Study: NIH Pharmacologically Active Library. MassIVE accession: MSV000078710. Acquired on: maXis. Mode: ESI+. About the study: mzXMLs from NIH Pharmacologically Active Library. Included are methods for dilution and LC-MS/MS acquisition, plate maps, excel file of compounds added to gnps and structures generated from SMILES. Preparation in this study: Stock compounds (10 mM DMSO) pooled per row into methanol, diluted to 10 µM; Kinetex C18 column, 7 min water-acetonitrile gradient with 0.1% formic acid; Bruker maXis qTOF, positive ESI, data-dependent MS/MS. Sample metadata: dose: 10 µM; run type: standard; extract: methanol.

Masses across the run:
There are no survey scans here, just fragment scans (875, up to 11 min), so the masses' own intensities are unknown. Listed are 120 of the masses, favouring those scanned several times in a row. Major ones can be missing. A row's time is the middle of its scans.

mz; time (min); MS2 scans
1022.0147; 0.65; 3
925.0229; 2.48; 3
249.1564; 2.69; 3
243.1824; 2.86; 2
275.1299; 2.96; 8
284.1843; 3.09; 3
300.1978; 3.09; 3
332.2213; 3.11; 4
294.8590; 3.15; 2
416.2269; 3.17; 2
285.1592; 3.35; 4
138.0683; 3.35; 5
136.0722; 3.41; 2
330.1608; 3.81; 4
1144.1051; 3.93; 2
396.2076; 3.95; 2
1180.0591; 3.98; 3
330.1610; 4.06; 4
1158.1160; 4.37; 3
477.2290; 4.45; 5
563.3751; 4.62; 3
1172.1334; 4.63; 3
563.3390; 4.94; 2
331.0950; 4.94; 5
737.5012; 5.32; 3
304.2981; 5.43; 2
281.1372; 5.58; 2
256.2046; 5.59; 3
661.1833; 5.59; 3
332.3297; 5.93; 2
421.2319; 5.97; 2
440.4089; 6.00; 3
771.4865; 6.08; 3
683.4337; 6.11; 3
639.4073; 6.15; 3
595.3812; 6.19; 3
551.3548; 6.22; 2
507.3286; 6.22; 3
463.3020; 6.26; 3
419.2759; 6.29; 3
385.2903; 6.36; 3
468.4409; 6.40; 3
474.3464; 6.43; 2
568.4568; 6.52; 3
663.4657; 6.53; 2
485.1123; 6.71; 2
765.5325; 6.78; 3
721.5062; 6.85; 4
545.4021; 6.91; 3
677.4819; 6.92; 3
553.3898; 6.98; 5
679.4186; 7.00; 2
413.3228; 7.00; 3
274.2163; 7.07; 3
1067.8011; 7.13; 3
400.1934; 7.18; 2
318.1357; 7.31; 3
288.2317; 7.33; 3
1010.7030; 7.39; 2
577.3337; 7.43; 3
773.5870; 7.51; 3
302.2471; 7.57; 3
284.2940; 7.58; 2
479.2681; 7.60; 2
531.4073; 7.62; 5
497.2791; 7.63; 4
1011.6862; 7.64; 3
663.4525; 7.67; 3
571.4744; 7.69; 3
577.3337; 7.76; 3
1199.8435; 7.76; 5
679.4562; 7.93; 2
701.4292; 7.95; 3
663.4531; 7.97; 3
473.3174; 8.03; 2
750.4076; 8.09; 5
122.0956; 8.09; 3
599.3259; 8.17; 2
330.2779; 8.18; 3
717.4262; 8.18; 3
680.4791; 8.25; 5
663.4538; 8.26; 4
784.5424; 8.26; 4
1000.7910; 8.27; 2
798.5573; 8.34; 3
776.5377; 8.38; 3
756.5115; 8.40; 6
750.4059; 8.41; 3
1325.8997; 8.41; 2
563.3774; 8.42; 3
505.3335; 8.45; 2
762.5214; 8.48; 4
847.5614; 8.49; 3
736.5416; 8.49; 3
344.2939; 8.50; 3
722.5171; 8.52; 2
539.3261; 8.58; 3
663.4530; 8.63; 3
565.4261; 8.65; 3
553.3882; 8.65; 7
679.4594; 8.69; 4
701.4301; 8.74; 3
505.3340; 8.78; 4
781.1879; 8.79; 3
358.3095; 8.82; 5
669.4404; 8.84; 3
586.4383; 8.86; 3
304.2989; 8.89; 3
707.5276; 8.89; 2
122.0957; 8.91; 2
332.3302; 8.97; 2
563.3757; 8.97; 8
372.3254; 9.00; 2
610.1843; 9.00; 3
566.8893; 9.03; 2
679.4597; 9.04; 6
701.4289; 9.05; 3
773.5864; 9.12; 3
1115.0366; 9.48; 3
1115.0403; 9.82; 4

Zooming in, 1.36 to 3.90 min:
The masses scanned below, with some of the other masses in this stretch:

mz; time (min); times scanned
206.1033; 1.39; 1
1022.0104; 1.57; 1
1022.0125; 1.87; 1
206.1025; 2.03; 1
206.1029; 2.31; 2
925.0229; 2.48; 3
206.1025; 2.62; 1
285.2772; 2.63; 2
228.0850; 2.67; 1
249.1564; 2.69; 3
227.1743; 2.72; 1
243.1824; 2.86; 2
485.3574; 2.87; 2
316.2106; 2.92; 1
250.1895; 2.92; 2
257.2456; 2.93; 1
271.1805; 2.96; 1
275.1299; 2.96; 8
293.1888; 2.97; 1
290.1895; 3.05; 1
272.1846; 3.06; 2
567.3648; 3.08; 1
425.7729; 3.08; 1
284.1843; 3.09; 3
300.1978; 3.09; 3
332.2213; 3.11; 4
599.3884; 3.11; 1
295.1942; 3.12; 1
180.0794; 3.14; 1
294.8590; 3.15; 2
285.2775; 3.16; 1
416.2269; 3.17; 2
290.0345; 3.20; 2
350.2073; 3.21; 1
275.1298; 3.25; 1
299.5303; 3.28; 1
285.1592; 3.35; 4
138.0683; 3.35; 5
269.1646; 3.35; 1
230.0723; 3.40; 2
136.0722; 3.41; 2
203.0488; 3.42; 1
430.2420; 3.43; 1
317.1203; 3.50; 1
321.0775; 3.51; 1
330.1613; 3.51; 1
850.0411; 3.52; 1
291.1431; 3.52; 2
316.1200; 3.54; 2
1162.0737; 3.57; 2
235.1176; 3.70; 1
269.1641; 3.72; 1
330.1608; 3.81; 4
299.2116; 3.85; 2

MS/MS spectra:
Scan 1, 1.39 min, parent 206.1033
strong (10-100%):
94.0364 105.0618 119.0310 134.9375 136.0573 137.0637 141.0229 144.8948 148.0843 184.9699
Tentative composition C9H12N5O+. Some main peaks are unassigned, so the spectrum may be mixed.

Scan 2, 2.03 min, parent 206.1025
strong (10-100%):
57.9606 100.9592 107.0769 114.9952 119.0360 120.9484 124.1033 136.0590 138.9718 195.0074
[M+H]+ of C9H11N5O; best candidate, uncertain: 9-(tetrahydrofuryl)adenine, Nc1ncnc2c1ncn2C1CCCO1. Some main peaks are unassigned, so the spectrum may be mixed.

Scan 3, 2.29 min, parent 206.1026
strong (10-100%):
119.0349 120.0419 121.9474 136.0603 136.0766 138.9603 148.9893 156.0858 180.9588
Likely 9-(tetrahydrofuryl)adenine, Nc1ncnc2c1ncn2C1CCCO1 (C9H11N5O, [M+H]+).
Chance of each structure for C9H11N5O [M+H]+:
  9-(tetrahydrofuryl)adenine, Nc1ncnc2c1ncn2C1CCCO1, p=0.77
  something else, p=0.23
Peak formulas, by exact mass:
  119.0349 C5H3N4+ (loss of C4H9NO)
  136.0603 C5H6N5+ protonated adenine
  156.0858 C5H10N5O+ (loss of C4H2)

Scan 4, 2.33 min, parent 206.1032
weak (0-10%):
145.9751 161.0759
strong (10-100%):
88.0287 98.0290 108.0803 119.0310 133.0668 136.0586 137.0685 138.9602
Tentative composition C9H12N5O+. Some main peaks are unassigned, so the spectrum may be mixed.

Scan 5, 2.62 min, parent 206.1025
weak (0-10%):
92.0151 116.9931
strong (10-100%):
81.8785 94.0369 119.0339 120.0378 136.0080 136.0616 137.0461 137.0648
C9H12N5O+; most likely C9H11N5O as [M+H]+. No structure assigned. Likely class: Imidazopyrimidines.
Chance of each structure for C9H11N5O [M+H]+:
  9-(tetrahydrofuryl)adenine, Nc1ncnc2c1ncn2C1CCCO1, p=0.18
  something else, p=0.82
Peak formulas, by exact mass:
  119.0339 C5H3N4+ (loss of C4H9NO)
  136.0616 C5H6N5+ (loss of C4H6O)
  137.0461 C5H5N4O+ (loss of C4H7N)

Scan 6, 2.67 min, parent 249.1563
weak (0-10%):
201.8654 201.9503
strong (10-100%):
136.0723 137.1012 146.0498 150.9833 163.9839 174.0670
The ion is C12H22N2NaO2+. A better scan would help confirm this. Some main peaks are unassigned, so the spectrum may be mixed.

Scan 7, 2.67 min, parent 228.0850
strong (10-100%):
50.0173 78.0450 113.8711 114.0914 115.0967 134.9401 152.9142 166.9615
Elutes with scan 5, and the two masses fit one molecule, C9H11N5O, as [M+H]+ there and [M+Na]+ here. So this ion is probably C9H11N5NaO+.

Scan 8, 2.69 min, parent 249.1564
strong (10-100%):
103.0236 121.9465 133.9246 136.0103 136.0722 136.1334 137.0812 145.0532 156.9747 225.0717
The ion is C12H22N2NaO2+. A better scan would help confirm this. Some main peaks are unassigned, so the spectrum may be mixed.

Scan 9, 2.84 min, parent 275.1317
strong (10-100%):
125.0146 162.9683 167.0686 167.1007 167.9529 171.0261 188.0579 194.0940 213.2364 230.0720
[M+H]+ of C16H19ClN2; best candidate, uncertain: chlorpheniramine, CN(C)CCC(c1ccc(Cl)cc1)c1ccccn1. Some main peaks are unassigned, so the spectrum may be mixed.

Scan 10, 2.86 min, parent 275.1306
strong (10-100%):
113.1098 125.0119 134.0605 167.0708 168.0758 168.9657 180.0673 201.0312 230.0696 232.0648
The ion is C16H20ClN2+. Some main peaks are unassigned, so the spectrum may be mixed.

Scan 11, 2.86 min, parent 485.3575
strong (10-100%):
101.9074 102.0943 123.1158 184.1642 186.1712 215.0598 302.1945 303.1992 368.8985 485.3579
The ion is C26H49N2O6+. A better scan would help confirm this. Some main peaks are unassigned, so the spectrum may be mixed.

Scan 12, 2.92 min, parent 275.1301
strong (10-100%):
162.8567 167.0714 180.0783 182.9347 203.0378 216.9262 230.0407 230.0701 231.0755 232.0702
[M+H]+ of C16H19ClN2; best candidate, uncertain: chlorpheniramine, CN(C)CCC(c1ccc(Cl)cc1)c1ccccn1. Some main peaks are unassigned, so the spectrum may be mixed.

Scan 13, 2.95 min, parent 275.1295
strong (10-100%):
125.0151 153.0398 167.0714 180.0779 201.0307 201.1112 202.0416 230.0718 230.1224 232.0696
[M+H]+ of C16H19ClN2; best candidate, uncertain: chlorpheniramine, CN(C)CCC(c1ccc(Cl)cc1)c1ccccn1.

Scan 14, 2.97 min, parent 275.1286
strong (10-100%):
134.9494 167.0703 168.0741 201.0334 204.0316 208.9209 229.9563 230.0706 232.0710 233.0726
[M+H]+ of C16H19ClN2; best candidate, uncertain: chlorpheniramine, CN(C)CCC(c1ccc(Cl)cc1)c1ccccn1. Some main peaks are unassigned, so the spectrum may be mixed.

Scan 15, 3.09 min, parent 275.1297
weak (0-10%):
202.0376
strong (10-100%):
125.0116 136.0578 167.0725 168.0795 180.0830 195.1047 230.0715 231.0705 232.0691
[M+H]+ of C16H19ClN2; best candidate, uncertain: chlorpheniramine, CN(C)CCC(c1ccc(Cl)cc1)c1ccccn1. Likely class: Pyridines and derivatives.
Chance of each structure for C16H19ClN2 [M+H]+:
  chlorpheniramine, CN(C)CCC(c1ccc(Cl)cc1)c1ccccn1, p=0.58
  CN(C)CCC(c1cccc(Cl)c1)c1ccccn1, p=0.04
  something else, p=0.38
Peak formulas, by exact mass:
  168.0795 C12H10N+
  230.0715 C14H13ClN+ (loss of C2H7N)

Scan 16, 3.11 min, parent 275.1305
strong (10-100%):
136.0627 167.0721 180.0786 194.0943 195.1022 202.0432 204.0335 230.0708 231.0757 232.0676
chlorpheniramine, CN(C)CCC(c1ccc(Cl)cc1)c1ccccn1; C16H19ClN2, [M+H]+. No standard was run. Likely class: Pyridines and derivatives.
Chance of each structure for C16H19ClN2 [M+H]+:
  chlorpheniramine, CN(C)CCC(c1ccc(Cl)cc1)c1ccccn1, p=0.95
  something else, p=0.05
Peak formulas, by exact mass:
  202.0432 C12H9ClN+ from *C(c1ccc(Cl)cc1)c1ccccn1
  230.0708 C14H13ClN+ (loss of C2H7N)

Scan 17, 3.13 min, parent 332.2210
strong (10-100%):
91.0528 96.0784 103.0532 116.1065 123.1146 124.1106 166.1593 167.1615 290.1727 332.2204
The ion is C20H30NO3+. Likely class: Tropane alkaloids.
Peak formulas, by exact mass:
  91.0528 C7H7+
  103.0532 C8H7+
  116.1065 C6H14NO+
  123.1146 C9H15+
  124.1106 C8H14N+
  166.1593 C11H20N+
  290.1727 C17H24NO3+ (loss of C3H6)
  332.2204 precursor

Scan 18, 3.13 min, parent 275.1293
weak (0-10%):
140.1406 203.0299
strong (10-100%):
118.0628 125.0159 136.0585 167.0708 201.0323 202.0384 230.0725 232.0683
chlorpheniramine, CN(C)CCC(c1ccc(Cl)cc1)c1ccccn1; C16H19ClN2, [M+H]+. No standard was run. Likely class: Pyridines and derivatives.
Chance of each structure for C16H19ClN2 [M+H]+:
  chlorpheniramine, CN(C)CCC(c1ccc(Cl)cc1)c1ccccn1, p=0.93
  something else, p=0.07
Peak formulas, by exact mass:
  125.0159 C7H6Cl+ chlorobenzyl
  230.0725 C14H13ClN+ (loss of C2H7N)

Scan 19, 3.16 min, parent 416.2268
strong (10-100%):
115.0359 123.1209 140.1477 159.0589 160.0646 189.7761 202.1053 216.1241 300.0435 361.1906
The ion is C20H34NO8+. A better scan would help confirm this. Some main peaks are unassigned, so the spectrum may be mixed.

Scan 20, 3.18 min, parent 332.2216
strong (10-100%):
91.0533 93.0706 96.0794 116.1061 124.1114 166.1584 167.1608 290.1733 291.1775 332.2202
C20H30NO3+; most likely C20H30NO3 as [M]+. No structure assigned. Likely class: Tropane alkaloids.
Peak formulas, by exact mass:
  91.0533 C7H7+
  93.0706 C7H9+
  96.0794 C6H10N+
  116.1061 C6H14NO+
  124.1114 C8H14N+
  166.1584 C11H20N+
  290.1733 C17H24NO3+ (loss of C3H6)
  332.2202 precursor

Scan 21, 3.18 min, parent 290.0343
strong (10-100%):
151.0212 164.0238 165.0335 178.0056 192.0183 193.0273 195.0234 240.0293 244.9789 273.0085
Likely Quinethazone, CCC1NC(=O)c2cc(S(N)(=O)=O)c(Cl)cc2N1 (C10H12ClN3O3S, [M+H]+).
Chance of each structure for C10H12ClN3O3S [M+H]+:
  Quinethazone, CCC1NC(=O)c2cc(S(N)(=O)=O)c(Cl)cc2N1, p=0.79
  CC1(C)NC(=O)c2cc(S(N)(=O)=O)c(Cl)cc2N1, p=0.13
  something else, p=0.08
Peak formulas, by exact mass:
  151.0212 C8H7OS+
  244.9789 C8H6ClN2O3S+ (loss of C2H7N)
  273.0085 C10H10ClN2O3S+ (loss of NH3)

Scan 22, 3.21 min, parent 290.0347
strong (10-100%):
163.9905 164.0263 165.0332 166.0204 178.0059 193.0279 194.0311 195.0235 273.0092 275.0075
Likely Quinethazone, CCC1NC(=O)c2cc(S(N)(=O)=O)c(Cl)cc2N1 (C10H12ClN3O3S, [M+H]+).
Chance of each structure for C10H12ClN3O3S [M+H]+:
  Quinethazone, CCC1NC(=O)c2cc(S(N)(=O)=O)c(Cl)cc2N1, p=0.78
  CC1(C)NC(=O)c2cc(S(N)(=O)=O)c(Cl)cc2N1, p=0.14
  CCC1NC(=O)c2cc(SOON)c(Cl)cc2N1, p=0.06
  something else, p=0.02
Peak formulas, by exact mass:
  165.0332 C4H9N2O3S+
  166.0204 C4H9ClN3S+
  194.0311 C5H9ClN3O3+ (loss of C5H4S)
  273.0092 C10H10ClN2O3S+ (loss of NH3)

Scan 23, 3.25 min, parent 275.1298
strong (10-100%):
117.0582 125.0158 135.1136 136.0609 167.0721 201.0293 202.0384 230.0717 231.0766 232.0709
[M+H]+ of C16H19ClN2; best candidate, uncertain: chlorpheniramine, CN(C)CCC(c1ccc(Cl)cc1)c1ccccn1. Likely class: Pyridines and derivatives.
Chance of each structure for C16H19ClN2 [M+H]+:
  chlorpheniramine, CN(C)CCC(c1ccc(Cl)cc1)c1ccccn1, p=0.58
  CN(C)CCC(c1cccc(Cl)c1)c1ccccn1, p=0.14
  something else, p=0.28
Peak formulas, by exact mass:
  125.0158 C7H6Cl+
  230.0717 C14H13ClN+ (loss of C2H7N)

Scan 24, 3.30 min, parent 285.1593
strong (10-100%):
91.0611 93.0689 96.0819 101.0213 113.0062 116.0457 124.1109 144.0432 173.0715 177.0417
[M+H]+ of C17H20N2O2; a weak lead is tropisetron, CN1C2CCC1CC(OC(=O)c1c[nH]c3ccccc13)C2 or something close to it.
Chance of each structure for C17H20N2O2 [M+H]+:
  tropisetron, CN1C2CCC1CC(OC(=O)c1c[nH]c3ccccc13)C2, p=0.35
  CN1C2CCC1CC(OC(=O)C1C=Nc3ccccc31)C2, p=0.28
  CN1C2CCCC1(OC(=O)c1c[nH]c3ccccc13)CC2, p=0.04
  something else, p=0.33
Peak formulas, by exact mass:
  93.0689 C7H9+
  96.0819 C6H10N+
  124.1109 C8H14N+
  144.0432 C9H6NO+
  173.0715 C10H9N2O+

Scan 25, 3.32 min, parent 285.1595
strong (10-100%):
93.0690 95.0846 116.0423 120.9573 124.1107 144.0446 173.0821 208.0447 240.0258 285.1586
[M+H]+ of C17H20N2O2; a weak lead is tropisetron, CN1C2CCC1CC(OC(=O)c1c[nH]c3ccccc13)C2 or something close to it. Some main peaks are unassigned, so the spectrum may be mixed.

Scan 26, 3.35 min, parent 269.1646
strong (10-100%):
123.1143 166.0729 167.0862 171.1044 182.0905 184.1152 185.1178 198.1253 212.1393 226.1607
Tentative composition C17H21N2O+. Some main peaks are unassigned, so the spectrum may be mixed.

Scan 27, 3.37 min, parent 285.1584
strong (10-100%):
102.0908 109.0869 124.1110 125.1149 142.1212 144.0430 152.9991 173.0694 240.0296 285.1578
C17H21N2O2+; most likely C17H20N2O2 as [M+H]+. No structure assigned. Likely class: Indoles and derivatives.
Chance of each structure for C17H20N2O2 [M+H]+:
  CN1C2CCC1CC(OC(=O)C1C=Nc3ccccc31)C2, p=0.19
  tropisetron, CN1C2CCC1CC(OC(=O)c1c[nH]c3ccccc13)C2, p=0.15
  something else, p=0.66
Peak formulas, by exact mass:
  102.0908 C5H12NO+
  124.1110 C8H14N+
  142.1212 C8H16NO+
  144.0430 C9H6NO+
  173.0694 C10H9N2O+
  285.1578 precursor

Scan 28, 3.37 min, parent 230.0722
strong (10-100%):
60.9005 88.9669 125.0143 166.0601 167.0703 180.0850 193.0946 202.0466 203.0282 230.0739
The ion is C14H13ClN+. A better scan would help confirm this. Some main peaks are unassigned, so the spectrum may be mixed.

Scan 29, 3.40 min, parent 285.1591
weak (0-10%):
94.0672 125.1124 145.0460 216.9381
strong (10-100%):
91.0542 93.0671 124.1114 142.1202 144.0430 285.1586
C17H21N2O2+; most likely C17H20N2O2 as [M+H]+. No structure assigned. Likely class: Indoles and derivatives.
Chance of each structure for C17H20N2O2 [M+H]+:
  CN1C2CCC1CC(OC(=O)C1C=Nc3ccccc31)C2, p=0.48
  tropisetron, CN1C2CCC1CC(OC(=O)c1c[nH]c3ccccc13)C2, p=0.20
  CN1C2CCCC1(OC(=O)c1c[nH]c3ccccc13)CC2, p=0.04
  something else, p=0.28
Peak formulas, by exact mass:
  91.0542 C7H7+
  93.0671 C2H9N2O2+
  124.1114 C8H14N+
  144.0430 C9H6NO+
  285.1586 precursor

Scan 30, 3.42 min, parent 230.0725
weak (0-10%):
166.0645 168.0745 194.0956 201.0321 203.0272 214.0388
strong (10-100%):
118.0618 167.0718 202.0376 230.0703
Tentative composition C14H13ClN+. Possibly formed in the source.
Peak formulas, by exact mass:
  166.0645 C12H8N+ (loss of C2H5Cl)
  194.0956 C14H12N+ (loss of HCl)
  214.0388 C13H9ClN+ (loss of CH4)
  230.0703 precursor

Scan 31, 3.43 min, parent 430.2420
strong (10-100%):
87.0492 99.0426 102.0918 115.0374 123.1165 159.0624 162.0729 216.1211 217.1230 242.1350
Likely COC(=O)CCC(=O)OCCN1C(C)(C)CC(OC(=O)CCC(=O)OC)CC1(C)C (C21H35NO8, [M+H]+). A better scan would help confirm this.
Chance of each structure for C21H35NO8 [M+H]+:
  COC(=O)CCC(=O)OCCN1C(C)(C)CC(OC(=O)CCC(=O)OC)CC1(C)C, p=0.73
  something else, p=0.27
Peak formulas, by exact mass:
  99.0426 C5H7O2+
  102.0918 C5H12NO+
  115.0374 C5H7O3+ from *C(=O)CCC(=O)OC
  123.1165 C9H15+
  216.1211 C10H18NO4+

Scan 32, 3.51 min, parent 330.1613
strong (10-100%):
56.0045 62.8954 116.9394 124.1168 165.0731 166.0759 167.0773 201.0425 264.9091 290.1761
Likely cloperastine, Clc1ccc(C(OCCN2CCCCC2)c2ccccc2)cc1 (C20H24ClNO, [M+H]+). Some main peaks are unassigned, so the spectrum may be mixed.

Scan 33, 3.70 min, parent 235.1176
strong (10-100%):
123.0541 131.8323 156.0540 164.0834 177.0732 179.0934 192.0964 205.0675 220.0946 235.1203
epirizole, COc1cc(C)nc(-n2nc(C)cc2OC)n1; C11H14N4O2, [M+H]+. No standard was run. Some main peaks are unassigned, so the spectrum may be mixed.

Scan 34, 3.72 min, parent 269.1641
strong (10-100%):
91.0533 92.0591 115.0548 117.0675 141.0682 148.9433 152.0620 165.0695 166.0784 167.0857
C17H21N2O+; most likely C17H20N2O as [M+H]+. No structure assigned. Likely class: Benzene and substituted derivatives.
Chance of each structure for C17H20N2O [M+H]+:
  2-(3,3-diphenylpropylamino)acetamide, NC(=O)CNCCC(c1ccccc1)c1ccccc1, p=0.43
  something else, p=0.57
Peak formulas, by exact mass:
  91.0533 C7H7+
  115.0548 C9H7+
  141.0682 C11H9+
  165.0695 C13H9+
  167.0857 C13H11+

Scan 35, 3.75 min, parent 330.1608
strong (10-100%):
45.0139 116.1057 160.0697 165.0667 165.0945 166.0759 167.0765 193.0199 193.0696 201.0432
The ion is C20H25ClNO+. Some main peaks are unassigned, so the spectrum may be mixed.

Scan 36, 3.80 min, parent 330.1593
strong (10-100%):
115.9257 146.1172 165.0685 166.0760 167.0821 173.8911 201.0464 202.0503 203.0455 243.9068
[M+H]+ of C20H24ClNO; best candidate, uncertain: cloperastine, Clc1ccc(C(OCCN2CCCCC2)c2ccccc2)cc1. Likely class: Benzene and substituted derivatives.
Chance of each structure for C20H24ClNO [M+H]+:
  cloperastine, Clc1ccc(C(OCCN2CCCCC2)c2ccccc2)cc1, p=0.58
  something else, p=0.42
Peak formulas, by exact mass:
  165.0685 C13H9+
  201.0464 C13H10Cl+

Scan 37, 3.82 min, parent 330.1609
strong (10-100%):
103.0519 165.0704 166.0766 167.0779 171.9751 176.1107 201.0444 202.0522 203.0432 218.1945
The ion is C20H25ClNO+. Likely class: Benzene and substituted derivatives.
Peak formulas, by exact mass:
  165.0704 C13H9+
  201.0444 C13H10Cl+

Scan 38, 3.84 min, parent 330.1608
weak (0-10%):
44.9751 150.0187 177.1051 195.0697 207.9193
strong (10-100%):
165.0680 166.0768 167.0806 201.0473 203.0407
The ion is C20H25ClNO+. Likely class: Benzene and substituted derivatives.
Peak formulas, by exact mass:
  165.0680 C13H9+
  177.1051 C9H18ClO+
  201.0473 C13H10Cl+

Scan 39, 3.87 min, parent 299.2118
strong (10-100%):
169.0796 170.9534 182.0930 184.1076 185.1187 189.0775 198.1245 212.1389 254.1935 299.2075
Tentative composition C19H27N2O+. Another ion of the same compound would help confirm this. Some main peaks are unassigned, so the spectrum may be mixed.

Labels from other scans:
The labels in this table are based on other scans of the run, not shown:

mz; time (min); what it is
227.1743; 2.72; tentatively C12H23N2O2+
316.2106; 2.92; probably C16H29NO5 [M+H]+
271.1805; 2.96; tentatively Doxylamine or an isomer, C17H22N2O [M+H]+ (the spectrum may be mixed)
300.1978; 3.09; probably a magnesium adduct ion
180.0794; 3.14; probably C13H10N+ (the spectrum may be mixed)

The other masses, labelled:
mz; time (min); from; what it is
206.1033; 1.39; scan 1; tentatively C9H12N5O+ (the spectrum may be mixed)
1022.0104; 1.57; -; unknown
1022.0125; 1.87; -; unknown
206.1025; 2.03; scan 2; tentatively 9-(tetrahydrofuryl)adenine, C9H11N5O [M+H]+ (the spectrum may be mixed)
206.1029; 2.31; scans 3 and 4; likely 9-(tetrahydrofuryl)adenine, C9H11N5O [M+H]+
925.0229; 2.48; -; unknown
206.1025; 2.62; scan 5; probably C9H11N5O [M+H]+
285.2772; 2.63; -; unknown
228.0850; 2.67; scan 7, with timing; probably [M+Na]+ of the molecule that gives 206.1025 (C9H11N5O)
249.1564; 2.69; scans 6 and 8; probably C12H22N2NaO2+ (the spectrum may be mixed)
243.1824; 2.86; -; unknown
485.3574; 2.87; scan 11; probably C26H49N2O6+ (the spectrum may be mixed)
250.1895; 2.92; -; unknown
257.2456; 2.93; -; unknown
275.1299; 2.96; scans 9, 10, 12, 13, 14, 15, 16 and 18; chlorpheniramine, C16H19ClN2 [M+H]+
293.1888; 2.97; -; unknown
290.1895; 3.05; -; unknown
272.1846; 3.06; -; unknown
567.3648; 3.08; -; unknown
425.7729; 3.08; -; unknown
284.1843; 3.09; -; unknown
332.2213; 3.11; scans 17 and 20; probably C20H30NO3 [M]+
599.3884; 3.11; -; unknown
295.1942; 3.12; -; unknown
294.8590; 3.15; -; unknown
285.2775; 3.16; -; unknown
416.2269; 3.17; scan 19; probably C20H34NO8+ (the spectrum may be mixed)
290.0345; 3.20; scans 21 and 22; likely Quinethazone, C10H12ClN3O3S [M+H]+
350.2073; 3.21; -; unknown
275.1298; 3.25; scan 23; tentatively chlorpheniramine, C16H19ClN2 [M+H]+
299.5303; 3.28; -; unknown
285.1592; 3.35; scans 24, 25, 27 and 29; tentatively tropisetron or an isomer, C17H20N2O2 [M+H]+
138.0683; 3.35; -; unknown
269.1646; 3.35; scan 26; tentatively C17H21N2O+ (the spectrum may be mixed)
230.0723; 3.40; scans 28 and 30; probably C14H13ClN+ (the spectrum may be mixed)
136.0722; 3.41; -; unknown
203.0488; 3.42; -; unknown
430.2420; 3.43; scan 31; likely COC(=O)CCC(=O)OCCN1C(C)(C)CC(OC(=O)CCC(=O)OC)CC1(C)C, C21H35NO8 [M+H]+, usually a lab contaminant
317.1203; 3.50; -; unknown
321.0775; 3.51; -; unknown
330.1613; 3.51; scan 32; likely cloperastine, C20H24ClNO [M+H]+ (the spectrum may be mixed)
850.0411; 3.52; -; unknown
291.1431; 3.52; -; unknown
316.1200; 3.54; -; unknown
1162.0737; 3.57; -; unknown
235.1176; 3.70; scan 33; likely epirizole, C11H14N4O2 [M+H]+ (the spectrum may be mixed)
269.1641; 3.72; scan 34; probably C17H20N2O [M+H]+
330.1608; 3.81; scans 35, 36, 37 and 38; tentatively cloperastine, C20H24ClNO [M+H]+
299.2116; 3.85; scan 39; tentatively C19H27N2O+ (the spectrum may be mixed)

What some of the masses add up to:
- At 2.62 min, 2 masses probably come from one molecule, C9H11N5O: 206.1025 [M+H]+ and 228.0850 [M+Na]+.